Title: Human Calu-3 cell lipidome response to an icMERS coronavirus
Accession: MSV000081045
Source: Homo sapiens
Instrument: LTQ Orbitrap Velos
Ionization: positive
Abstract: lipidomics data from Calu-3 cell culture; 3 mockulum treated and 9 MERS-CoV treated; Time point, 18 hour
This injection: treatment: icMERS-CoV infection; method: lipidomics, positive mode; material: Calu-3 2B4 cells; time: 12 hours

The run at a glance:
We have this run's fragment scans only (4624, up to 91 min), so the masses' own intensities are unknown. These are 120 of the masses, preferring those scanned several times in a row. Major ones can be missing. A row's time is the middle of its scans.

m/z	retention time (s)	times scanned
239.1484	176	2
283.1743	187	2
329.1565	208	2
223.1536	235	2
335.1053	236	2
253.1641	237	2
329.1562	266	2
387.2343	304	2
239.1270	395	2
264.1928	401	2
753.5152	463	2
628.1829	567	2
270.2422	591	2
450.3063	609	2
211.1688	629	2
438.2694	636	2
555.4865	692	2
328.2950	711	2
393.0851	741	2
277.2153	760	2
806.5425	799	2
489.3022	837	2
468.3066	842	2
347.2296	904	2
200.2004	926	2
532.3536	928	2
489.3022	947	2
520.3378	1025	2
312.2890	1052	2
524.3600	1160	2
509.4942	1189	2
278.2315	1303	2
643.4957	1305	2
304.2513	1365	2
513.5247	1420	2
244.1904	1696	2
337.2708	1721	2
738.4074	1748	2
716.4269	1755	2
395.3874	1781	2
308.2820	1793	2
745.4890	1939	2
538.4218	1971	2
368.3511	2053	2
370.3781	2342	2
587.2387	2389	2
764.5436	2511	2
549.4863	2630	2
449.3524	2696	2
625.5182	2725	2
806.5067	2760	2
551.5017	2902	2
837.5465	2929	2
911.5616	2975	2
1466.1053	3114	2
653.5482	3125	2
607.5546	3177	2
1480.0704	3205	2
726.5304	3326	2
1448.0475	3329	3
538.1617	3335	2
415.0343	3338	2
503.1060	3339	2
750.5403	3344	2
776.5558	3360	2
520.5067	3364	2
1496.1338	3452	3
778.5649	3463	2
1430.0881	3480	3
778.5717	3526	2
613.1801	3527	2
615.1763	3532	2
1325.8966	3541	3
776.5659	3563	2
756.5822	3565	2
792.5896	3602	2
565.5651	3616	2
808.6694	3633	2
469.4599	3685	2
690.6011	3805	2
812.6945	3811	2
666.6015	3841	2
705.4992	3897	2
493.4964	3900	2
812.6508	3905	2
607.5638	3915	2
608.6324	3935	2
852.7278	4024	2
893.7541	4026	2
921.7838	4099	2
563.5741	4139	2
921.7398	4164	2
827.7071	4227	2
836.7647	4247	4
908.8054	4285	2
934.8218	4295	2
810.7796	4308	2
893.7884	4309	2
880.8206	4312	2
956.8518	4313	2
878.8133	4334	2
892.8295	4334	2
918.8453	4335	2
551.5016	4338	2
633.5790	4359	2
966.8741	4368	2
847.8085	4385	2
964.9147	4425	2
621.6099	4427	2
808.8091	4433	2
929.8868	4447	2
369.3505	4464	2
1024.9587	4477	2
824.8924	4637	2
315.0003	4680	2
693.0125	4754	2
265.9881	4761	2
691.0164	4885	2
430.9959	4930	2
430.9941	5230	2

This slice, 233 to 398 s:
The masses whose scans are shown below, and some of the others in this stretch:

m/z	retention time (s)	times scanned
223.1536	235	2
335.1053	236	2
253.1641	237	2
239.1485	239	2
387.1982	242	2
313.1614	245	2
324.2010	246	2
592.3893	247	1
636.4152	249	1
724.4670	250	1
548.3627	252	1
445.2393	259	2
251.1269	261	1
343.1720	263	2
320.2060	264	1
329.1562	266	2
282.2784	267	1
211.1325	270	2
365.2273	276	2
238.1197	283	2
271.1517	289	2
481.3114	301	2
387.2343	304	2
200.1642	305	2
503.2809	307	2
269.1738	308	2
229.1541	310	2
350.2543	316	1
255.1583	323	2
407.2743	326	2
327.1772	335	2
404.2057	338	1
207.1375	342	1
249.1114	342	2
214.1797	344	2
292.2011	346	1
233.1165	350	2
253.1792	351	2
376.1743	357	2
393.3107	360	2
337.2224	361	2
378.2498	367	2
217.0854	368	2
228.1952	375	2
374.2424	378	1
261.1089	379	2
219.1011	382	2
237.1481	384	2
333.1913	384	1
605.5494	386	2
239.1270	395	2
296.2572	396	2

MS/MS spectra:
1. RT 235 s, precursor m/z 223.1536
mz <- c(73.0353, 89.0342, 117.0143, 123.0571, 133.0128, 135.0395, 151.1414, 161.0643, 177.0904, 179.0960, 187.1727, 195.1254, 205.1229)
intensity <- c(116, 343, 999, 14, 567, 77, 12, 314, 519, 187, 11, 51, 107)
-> The ion is C10H23O5+. A better scan would help confirm this. Much of the strong signal is not assigned to this ion.

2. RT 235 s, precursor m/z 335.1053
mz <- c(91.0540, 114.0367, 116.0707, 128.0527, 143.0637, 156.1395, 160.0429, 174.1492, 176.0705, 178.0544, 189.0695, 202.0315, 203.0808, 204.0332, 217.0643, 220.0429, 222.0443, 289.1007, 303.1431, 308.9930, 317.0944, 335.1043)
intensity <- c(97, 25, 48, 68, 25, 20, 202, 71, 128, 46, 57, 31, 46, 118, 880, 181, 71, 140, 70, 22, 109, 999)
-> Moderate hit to Penicillin G, CC1(C)SC2C(N=C(O)Cc3ccccc3)C(=O)N2C1C(=O)O; C16H18N2O4S as [M+H]+. The formula is firmer than the structure. Compound class: Carboxylic acids and derivatives.
Fragment ions: m/z 335.1043 C16H19N2O4S+ (precursor); m/z 317.0944 C16H17N2O3S+ (H2O lost); m/z 289.1007 C15H17N2O2S+ (CH2O2 lost); m/z 220.0429 C11H10NO2S+; m/z 217.0643 C8H13N2O3S+; m/z 203.0808 C11H11N2O2+; m/z 176.0705 C10H10NO2+; m/z 160.0429 C6H10NO2S+; m/z 143.0637 C6H11N2S+; m/z 128.0527 C6H10NS+; m/z 116.0707 C5H10NO2+; m/z 114.0367 C5H8NS+; m/z 91.0540 C7H7+

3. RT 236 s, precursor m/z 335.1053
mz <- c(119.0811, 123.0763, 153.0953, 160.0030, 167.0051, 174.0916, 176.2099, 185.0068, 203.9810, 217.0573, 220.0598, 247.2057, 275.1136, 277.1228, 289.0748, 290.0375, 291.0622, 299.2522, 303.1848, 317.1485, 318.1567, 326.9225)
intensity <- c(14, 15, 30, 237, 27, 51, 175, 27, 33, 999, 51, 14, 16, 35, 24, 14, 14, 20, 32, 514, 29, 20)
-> The ion is C16H19N2O4S+. A better scan would help confirm this.

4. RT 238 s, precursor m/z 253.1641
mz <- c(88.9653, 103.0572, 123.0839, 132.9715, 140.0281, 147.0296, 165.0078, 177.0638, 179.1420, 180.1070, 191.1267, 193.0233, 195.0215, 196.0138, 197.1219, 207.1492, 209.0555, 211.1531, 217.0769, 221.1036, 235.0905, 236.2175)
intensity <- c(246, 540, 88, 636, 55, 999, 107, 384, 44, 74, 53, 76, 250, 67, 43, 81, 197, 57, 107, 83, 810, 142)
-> The ion is C11H25O6+. A better scan would help confirm this. Much of the strong signal is not assigned to this ion.

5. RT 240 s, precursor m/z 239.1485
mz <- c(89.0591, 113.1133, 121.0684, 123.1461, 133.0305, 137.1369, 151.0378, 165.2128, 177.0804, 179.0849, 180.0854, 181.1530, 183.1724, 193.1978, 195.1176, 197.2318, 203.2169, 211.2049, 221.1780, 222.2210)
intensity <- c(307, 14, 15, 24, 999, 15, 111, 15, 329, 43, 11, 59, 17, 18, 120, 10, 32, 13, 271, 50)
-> The ion is C10H23O6+. A better scan would help confirm this. Much of the strong signal is not assigned to this ion.

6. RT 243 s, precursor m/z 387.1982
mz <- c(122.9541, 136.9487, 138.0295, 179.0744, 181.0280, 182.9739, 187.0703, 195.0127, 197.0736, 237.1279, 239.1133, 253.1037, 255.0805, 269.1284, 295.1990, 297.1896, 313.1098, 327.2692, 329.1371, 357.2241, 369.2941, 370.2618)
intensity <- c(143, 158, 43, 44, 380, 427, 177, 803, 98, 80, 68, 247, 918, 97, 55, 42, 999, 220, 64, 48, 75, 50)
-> Best ion formula, uncertain: C17H32NaO8+. A better scan would help confirm this. Much of the strong signal is not assigned to this ion.

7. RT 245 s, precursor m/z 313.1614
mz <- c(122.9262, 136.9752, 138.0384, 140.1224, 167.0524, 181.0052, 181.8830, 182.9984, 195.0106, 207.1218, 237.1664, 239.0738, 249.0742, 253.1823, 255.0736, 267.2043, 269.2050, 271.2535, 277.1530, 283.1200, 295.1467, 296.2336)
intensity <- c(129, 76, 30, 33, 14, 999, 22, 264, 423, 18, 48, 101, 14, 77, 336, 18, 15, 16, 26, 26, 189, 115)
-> Best ion formula, uncertain: C14H26NaO6+. A better scan would help confirm this. Much of the strong signal is not assigned to this ion.

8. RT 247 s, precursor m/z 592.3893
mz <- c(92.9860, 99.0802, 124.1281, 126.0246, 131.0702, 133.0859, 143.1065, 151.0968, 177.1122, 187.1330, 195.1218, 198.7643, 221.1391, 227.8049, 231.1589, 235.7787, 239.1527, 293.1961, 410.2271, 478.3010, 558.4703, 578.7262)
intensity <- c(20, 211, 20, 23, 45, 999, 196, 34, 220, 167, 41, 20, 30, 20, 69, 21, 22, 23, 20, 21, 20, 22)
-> Best ion formula, uncertain: C26H58NO13+.
Fragment ions: m/z 231.1589 C12H23O4+; m/z 187.1330 C10H19O3+; m/z 177.1122 C8H17O4+; m/z 143.1065 C8H15O2+; m/z 133.0859 C6H13O3+; m/z 131.0702 C6H11O3+; m/z 99.0802 C6H11O+
Structure candidates for C26H54O13 [M+NH4]+, most likely first: 0.13 OCCOCCOCCOCCOCCOCCCCOCCOCCOCCOCCOCCOCCO; 0.87 none of these

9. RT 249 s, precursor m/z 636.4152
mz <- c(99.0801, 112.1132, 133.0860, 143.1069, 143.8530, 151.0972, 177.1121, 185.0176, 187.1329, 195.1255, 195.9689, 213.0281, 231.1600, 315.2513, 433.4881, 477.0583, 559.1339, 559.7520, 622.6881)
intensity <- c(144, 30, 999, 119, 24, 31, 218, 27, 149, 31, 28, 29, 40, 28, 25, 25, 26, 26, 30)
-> Best ion formula, uncertain: C28H62NO14+.
Fragment ions: m/z 231.1600 C12H23O4+; m/z 187.1329 C10H19O3+; m/z 177.1121 C8H17O4+; m/z 143.1069 C8H15O2+; m/z 133.0860 C6H13O3+; m/z 99.0801 C6H11O+
Structure candidates for C28H58O14 [M+NH4]+, most likely first: 0.08 OCCOCCOCCOCCOCCOCCOCCCCOCCOCCOCCOCCOCCOCCO (in silico); 0.03 OCCOCCOCCOCCOCCOCCCCOCCOCCOCCOCCOCCOCCOCCO (in silico); 0.89 none of these

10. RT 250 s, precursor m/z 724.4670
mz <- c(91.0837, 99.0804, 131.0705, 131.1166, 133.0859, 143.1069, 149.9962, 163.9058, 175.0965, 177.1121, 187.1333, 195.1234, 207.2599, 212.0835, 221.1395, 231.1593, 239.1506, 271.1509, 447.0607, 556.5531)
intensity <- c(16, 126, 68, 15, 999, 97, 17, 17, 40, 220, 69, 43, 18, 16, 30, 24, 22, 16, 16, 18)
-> Best ion formula, uncertain: C32H70NO16+.
Fragment ions: m/z 195.1234 C8H19O5+; m/z 187.1333 C10H19O3+; m/z 177.1121 C8H17O4+; m/z 175.0965 C8H15O4+; m/z 143.1069 C8H15O2+; m/z 133.0859 C6H13O3+; m/z 131.0705 C6H11O3+; m/z 99.0804 C6H11O+
Structure candidates for C32H66O16 [M+NH4]+, most likely first: 0.16 OCCOCCOCCOCCOCCOCCOCCOCCCCOCCOCCOCCOCCOCCOCCOCCO (in silico); 0.84 none of these

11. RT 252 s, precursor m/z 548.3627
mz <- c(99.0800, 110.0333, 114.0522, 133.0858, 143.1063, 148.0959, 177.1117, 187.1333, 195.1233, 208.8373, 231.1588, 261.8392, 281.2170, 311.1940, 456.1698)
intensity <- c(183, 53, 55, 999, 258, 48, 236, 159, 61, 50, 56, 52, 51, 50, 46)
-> Ion C24H54NO12+, likely [M+NH4]+ of C24H50O12; structure open. Class: Organooxygen compounds.
Fragment ions: m/z 231.1588 C12H23O4+; m/z 195.1233 C8H19O5+; m/z 187.1333 C10H19O3+; m/z 177.1117 C8H17O4+; m/z 143.1063 C8H15O2+; m/z 133.0858 C6H13O3+; m/z 99.0800 C6H11O+

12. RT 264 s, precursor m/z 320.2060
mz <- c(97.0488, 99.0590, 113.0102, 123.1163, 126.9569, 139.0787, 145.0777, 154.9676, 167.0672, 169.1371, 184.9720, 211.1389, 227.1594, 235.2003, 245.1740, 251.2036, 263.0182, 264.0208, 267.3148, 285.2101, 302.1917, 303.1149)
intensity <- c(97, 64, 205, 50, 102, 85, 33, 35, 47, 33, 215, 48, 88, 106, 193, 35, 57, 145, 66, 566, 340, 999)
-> Best ion formula, uncertain: C15H30NO6+. A better scan would help confirm this. Much of the strong signal is not assigned to this ion.

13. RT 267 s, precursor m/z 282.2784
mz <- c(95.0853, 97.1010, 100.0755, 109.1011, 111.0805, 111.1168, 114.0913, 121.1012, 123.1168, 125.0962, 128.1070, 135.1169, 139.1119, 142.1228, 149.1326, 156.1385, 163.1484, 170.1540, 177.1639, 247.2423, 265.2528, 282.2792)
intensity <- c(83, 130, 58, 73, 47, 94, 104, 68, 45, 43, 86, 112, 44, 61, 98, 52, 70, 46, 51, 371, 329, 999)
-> [M+H]+ of FA 18:1 amide, C18H35NO; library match, given at the level the spectrum supports. The chain is known only by its carbons and double bonds. Class: fatty acid amide.
Fragment ions: m/z 282.2792 C18H36NO+ (precursor); m/z 265.2528 C18H33O+ (NH3 lost); m/z 247.2423 C18H31+ (H2O + NH3 lost); m/z 170.1540 C10H20NO+; m/z 156.1385 C9H18NO+; m/z 149.1326 C11H17+; m/z 142.1228 C8H16NO+; m/z 139.1119 C9H15O+; m/z 135.1169 C10H15+; m/z 128.1070 C7H14NO+; m/z 125.0962 C8H13O+; m/z 123.1168 C9H15+; m/z 121.1012 C9H13+; m/z 114.0913 C6H12NO+; m/z 111.1168 C8H15+; m/z 111.0805 C7H11O+; m/z 109.1011 C8H13+; m/z 100.0755 C5H10NO+; m/z 97.1010 C7H13+; m/z 95.0853 C7H11+

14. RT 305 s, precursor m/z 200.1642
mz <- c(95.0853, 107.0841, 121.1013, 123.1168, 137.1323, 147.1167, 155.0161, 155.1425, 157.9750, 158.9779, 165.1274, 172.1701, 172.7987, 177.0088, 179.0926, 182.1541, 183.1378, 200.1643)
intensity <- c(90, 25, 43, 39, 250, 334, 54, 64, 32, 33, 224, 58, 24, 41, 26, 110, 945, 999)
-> The ion is C11H22NO2+.
Fragment ions: m/z 200.1643 C11H22NO2+ (precursor); m/z 183.1378 C11H19O2+ (NH3 lost); m/z 182.1541 C11H20NO+ (H2O lost); m/z 172.1701 C10H22NO+ (CO lost); m/z 165.1274 C11H17O+ (H2O + NH3 lost); m/z 155.1425 C10H19O+ (CH3NO lost); m/z 147.1167 C11H15+ (2 H2O + NH3 lost); m/z 137.1323 C10H17+ (CH5NO2 lost); m/z 123.1168 C9H15+ (C2H7NO2 lost); m/z 121.1013 C9H13+; m/z 95.0853 C7H11+

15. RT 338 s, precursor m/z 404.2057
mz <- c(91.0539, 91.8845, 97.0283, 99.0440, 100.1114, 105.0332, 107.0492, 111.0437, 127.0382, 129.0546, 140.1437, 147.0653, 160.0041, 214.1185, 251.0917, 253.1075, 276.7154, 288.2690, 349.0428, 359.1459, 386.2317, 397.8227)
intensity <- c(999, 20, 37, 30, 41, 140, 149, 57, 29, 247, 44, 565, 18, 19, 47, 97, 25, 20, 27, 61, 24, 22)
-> The ion is C22H30NO6+.
Fragment ions: m/z 253.1075 C13H17O5+; m/z 251.0917 C13H15O5+; m/z 147.0653 C6H11O4+; m/z 129.0546 C6H9O3+; m/z 111.0437 C6H7O2+; m/z 107.0492 C7H7O+; m/z 105.0332 C7H5O+; m/z 91.0539 C7H7+

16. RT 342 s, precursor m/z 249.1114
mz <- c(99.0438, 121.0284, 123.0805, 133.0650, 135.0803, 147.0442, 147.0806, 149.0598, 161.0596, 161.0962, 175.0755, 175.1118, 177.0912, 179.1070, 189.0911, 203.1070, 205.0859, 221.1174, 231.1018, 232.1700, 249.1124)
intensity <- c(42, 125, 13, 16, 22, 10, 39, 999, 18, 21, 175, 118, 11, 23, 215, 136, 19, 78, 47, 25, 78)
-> The ion is C14H17O4+.
Fragment ions: m/z 249.1124 C14H17O4+ (precursor); m/z 231.1018 C14H15O3+ (H2O lost); m/z 221.1174 C13H17O3+ (CO lost); m/z 203.1070 C13H15O2+ (CH2O2 lost); m/z 189.0911 C12H13O2+ (C2H4O2 lost); m/z 175.1118 C12H15O+ (C2H2O3 lost); m/z 175.0755 C11H11O2+ (C3H6O2 lost); m/z 149.0598 C9H9O2+; m/z 121.0284 C7H5O2+; m/z 99.0438 C5H7O2+

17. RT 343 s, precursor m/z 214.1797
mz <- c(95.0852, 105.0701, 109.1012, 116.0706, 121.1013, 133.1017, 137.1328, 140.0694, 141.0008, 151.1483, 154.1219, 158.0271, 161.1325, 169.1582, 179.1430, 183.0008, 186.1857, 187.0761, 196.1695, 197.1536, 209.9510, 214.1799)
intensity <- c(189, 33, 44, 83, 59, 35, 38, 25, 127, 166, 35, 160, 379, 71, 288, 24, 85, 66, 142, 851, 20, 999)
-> The ion is C12H24NO2+.
Fragment ions: m/z 214.1799 C12H24NO2+ (precursor); m/z 197.1536 C12H21O2+ (NH3 lost); m/z 196.1695 C12H22NO+ (H2O lost); m/z 186.1857 C11H24NO+ (CO lost); m/z 179.1430 C12H19O+ (H2O + NH3 lost); m/z 169.1582 C11H21O+ (CH3NO lost); m/z 161.1325 C12H17+ (2 H2O + NH3 lost); m/z 154.1219 C9H16NO+ (C3H8O lost); m/z 151.1483 C11H19+ (CH5NO2 lost); m/z 137.1328 C10H17+ (C2H7NO2 lost); m/z 133.1017 C10H13+; m/z 121.1013 C9H13+; m/z 116.0706 C5H10NO2+ (C7H14 lost); m/z 109.1012 C8H13+; m/z 95.0852 C7H11+

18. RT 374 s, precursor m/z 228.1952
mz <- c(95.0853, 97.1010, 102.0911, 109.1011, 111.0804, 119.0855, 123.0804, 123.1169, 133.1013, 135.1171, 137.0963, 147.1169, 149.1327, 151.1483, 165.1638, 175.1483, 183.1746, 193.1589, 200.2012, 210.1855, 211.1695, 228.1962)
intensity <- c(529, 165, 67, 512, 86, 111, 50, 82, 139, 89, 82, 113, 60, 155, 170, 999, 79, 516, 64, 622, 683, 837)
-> The ion is C13H26NO2+. Class: Fatty Acyls.
Fragment ions: m/z 228.1962 C13H26NO2+ (precursor); m/z 211.1695 C13H23O2+ (NH3 lost); m/z 210.1855 C13H24NO+ (H2O lost); m/z 200.2012 C12H26NO+ (CO lost); m/z 193.1589 C13H21O+ (H2O + NH3 lost); m/z 183.1746 C12H23O+ (CH3NO lost); m/z 175.1483 C13H19+ (2 H2O + NH3 lost); m/z 165.1638 C12H21+ (CH5NO2 lost); m/z 151.1483 C11H19+ (C2H7NO2 lost); m/z 149.1327 C11H17+; m/z 147.1169 C11H15+; m/z 135.1171 C10H15+; m/z 133.1013 C10H13+; m/z 123.1169 C9H15+; m/z 123.0804 C8H11O+; m/z 119.0855 C9H11+; m/z 111.0804 C7H11O+; m/z 109.1011 C8H13+; m/z 102.0911 C5H12NO+; m/z 97.1010 C7H13+; m/z 95.0853 C7H11+

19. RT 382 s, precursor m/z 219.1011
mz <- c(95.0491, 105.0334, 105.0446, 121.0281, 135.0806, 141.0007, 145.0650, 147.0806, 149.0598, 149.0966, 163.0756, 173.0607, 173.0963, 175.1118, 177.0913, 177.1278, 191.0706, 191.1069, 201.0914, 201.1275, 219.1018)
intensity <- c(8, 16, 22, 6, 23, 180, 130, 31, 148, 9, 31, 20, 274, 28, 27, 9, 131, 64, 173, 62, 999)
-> The ion is C13H15O3+.
Fragment ions: m/z 219.1018 C13H15O3+ (precursor); m/z 201.0914 C13H13O2+ (H2O lost); m/z 191.1069 C12H15O2+ (CO lost); m/z 191.0706 C11H11O3+ (C2H4 lost); m/z 177.0913 C11H13O2+ (C2H2O lost); m/z 175.1118 C12H15O+ (CO2 lost); m/z 173.0963 C12H13O+ (CH2O2 lost); m/z 173.0607 C11H9O2+ (C2H6O lost); m/z 163.0756 C10H11O2+ (C3H4O lost); m/z 149.0598 C9H9O2+ (C4H6O lost); m/z 147.0806 C10H11O+ (C3H4O2 lost); m/z 145.0650 C10H9O+ (C3H6O2 lost); m/z 135.0806 C9H11O+ (C4H4O2 lost); m/z 105.0334 C7H5O+

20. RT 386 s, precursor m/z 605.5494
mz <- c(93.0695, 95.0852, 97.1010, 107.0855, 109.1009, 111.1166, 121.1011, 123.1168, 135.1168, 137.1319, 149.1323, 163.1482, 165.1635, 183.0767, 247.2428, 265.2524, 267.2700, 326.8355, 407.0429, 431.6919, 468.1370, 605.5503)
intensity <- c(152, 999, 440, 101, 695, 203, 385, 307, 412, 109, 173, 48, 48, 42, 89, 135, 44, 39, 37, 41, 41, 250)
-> The ion is C39H73O4+. Class: Glycerolipids.
Fragment ions: m/z 605.5503 C39H73O4+ (precursor); m/z 265.2524 C18H33O+; m/z 247.2428 C18H31+; m/z 165.1635 C12H21+; m/z 163.1482 C12H19+; m/z 149.1323 C11H17+; m/z 137.1319 C10H17+; m/z 135.1168 C10H15+; m/z 123.1168 C9H15+; m/z 121.1011 C9H13+; m/z 111.1166 C8H15+; m/z 109.1009 C8H13+; m/z 107.0855 C8H11+; m/z 97.1010 C7H13+; m/z 95.0852 C7H11+; m/z 93.0695 C7H9+

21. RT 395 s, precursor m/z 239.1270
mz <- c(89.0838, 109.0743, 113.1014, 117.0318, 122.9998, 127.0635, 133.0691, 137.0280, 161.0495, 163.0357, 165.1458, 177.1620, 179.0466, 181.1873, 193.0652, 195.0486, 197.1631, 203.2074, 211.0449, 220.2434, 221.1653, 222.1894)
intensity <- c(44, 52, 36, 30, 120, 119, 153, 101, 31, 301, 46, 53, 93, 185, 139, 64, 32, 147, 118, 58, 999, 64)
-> Best ion formula, uncertain: C13H19O4+. A better scan would help confirm this. Much of the strong signal is not assigned to this ion.

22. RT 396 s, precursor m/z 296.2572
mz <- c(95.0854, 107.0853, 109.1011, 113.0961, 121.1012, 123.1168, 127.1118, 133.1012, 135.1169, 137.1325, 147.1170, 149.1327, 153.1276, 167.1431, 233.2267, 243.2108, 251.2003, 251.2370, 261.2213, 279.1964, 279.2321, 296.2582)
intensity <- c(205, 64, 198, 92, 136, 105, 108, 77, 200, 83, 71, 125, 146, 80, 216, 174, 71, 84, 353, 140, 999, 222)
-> The ion is C18H34NO2+.
Fragment ions: m/z 296.2582 C18H34NO2+ (precursor); m/z 279.2321 C18H31O2+ (NH3 lost); m/z 261.2213 C18H29O+ (H2O + NH3 lost); m/z 251.2370 C17H31O+ (CH3NO lost); m/z 251.2003 C16H27O2+ (C2H7N lost); m/z 243.2108 C18H27+ (2 H2O + NH3 lost); m/z 233.2267 C17H29+ (CH5NO2 lost); m/z 167.1431 C11H19O+; m/z 153.1276 C10H17O+; m/z 149.1327 C11H17+; m/z 147.1170 C11H15+; m/z 137.1325 C10H17+; m/z 135.1169 C10H15+; m/z 133.1012 C10H13+; m/z 127.1118 C8H15O+; m/z 123.1168 C9H15+; m/z 121.1012 C9H13+; m/z 113.0961 C7H13O+; m/z 109.1011 C8H13+; m/z 107.0853 C8H11+; m/z 95.0854 C7H11+

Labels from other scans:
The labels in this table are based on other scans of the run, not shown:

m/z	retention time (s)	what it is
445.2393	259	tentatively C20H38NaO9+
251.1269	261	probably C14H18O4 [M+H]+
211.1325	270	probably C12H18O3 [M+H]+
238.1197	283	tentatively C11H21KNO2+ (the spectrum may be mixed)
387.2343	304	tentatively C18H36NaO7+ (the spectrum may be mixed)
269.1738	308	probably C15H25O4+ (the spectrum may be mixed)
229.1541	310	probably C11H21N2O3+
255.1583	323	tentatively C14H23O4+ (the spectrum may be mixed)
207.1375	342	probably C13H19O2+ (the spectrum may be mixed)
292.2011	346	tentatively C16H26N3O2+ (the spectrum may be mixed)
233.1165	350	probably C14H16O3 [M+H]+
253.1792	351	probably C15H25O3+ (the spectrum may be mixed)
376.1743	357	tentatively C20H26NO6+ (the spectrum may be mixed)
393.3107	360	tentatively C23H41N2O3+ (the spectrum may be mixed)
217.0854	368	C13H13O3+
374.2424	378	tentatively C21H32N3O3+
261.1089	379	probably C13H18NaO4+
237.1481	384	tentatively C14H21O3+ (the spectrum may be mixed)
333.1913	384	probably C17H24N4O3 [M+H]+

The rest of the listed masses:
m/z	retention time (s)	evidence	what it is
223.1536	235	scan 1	probably C10H23O5+ (the spectrum may be mixed)
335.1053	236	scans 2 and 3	tentatively Penicillin G or an isomer, C16H18N2O4S [M+H]+
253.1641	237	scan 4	probably C11H25O6+ (the spectrum may be mixed)
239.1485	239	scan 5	probably C10H23O6+ (the spectrum may be mixed)
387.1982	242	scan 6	tentatively C17H32NaO8+ (the spectrum may be mixed)
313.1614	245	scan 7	tentatively C14H26NaO6+ (the spectrum may be mixed)
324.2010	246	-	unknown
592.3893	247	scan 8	tentatively C26H58NO13+
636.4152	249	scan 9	tentatively C28H62NO14+
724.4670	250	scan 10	tentatively C32H70NO16+
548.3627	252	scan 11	probably C24H50O12 [M+NH4]+
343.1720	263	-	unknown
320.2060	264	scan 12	tentatively C15H30NO6+ (the spectrum may be mixed)
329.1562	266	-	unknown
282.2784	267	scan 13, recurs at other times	putatively FA 18:1 amide, C18H35NO [M+H]+, usually a lab contaminant (perhaps background, or a peak's tail)
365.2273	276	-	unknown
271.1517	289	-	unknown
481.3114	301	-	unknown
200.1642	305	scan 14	C11H22NO2+
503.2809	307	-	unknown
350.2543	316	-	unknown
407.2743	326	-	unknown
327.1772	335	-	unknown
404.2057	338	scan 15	C22H30NO6+
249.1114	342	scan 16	C14H17O4+
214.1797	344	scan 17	C12H24NO2+
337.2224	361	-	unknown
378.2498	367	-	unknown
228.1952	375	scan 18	C13H26NO2+
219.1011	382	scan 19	C13H15O3+
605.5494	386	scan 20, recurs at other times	C39H73O4+ (perhaps background, or a peak's tail)
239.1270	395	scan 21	tentatively C13H19O4+ (the spectrum may be mixed)
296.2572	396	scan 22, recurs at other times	C18H34NO2+ (perhaps background, or a peak's tail)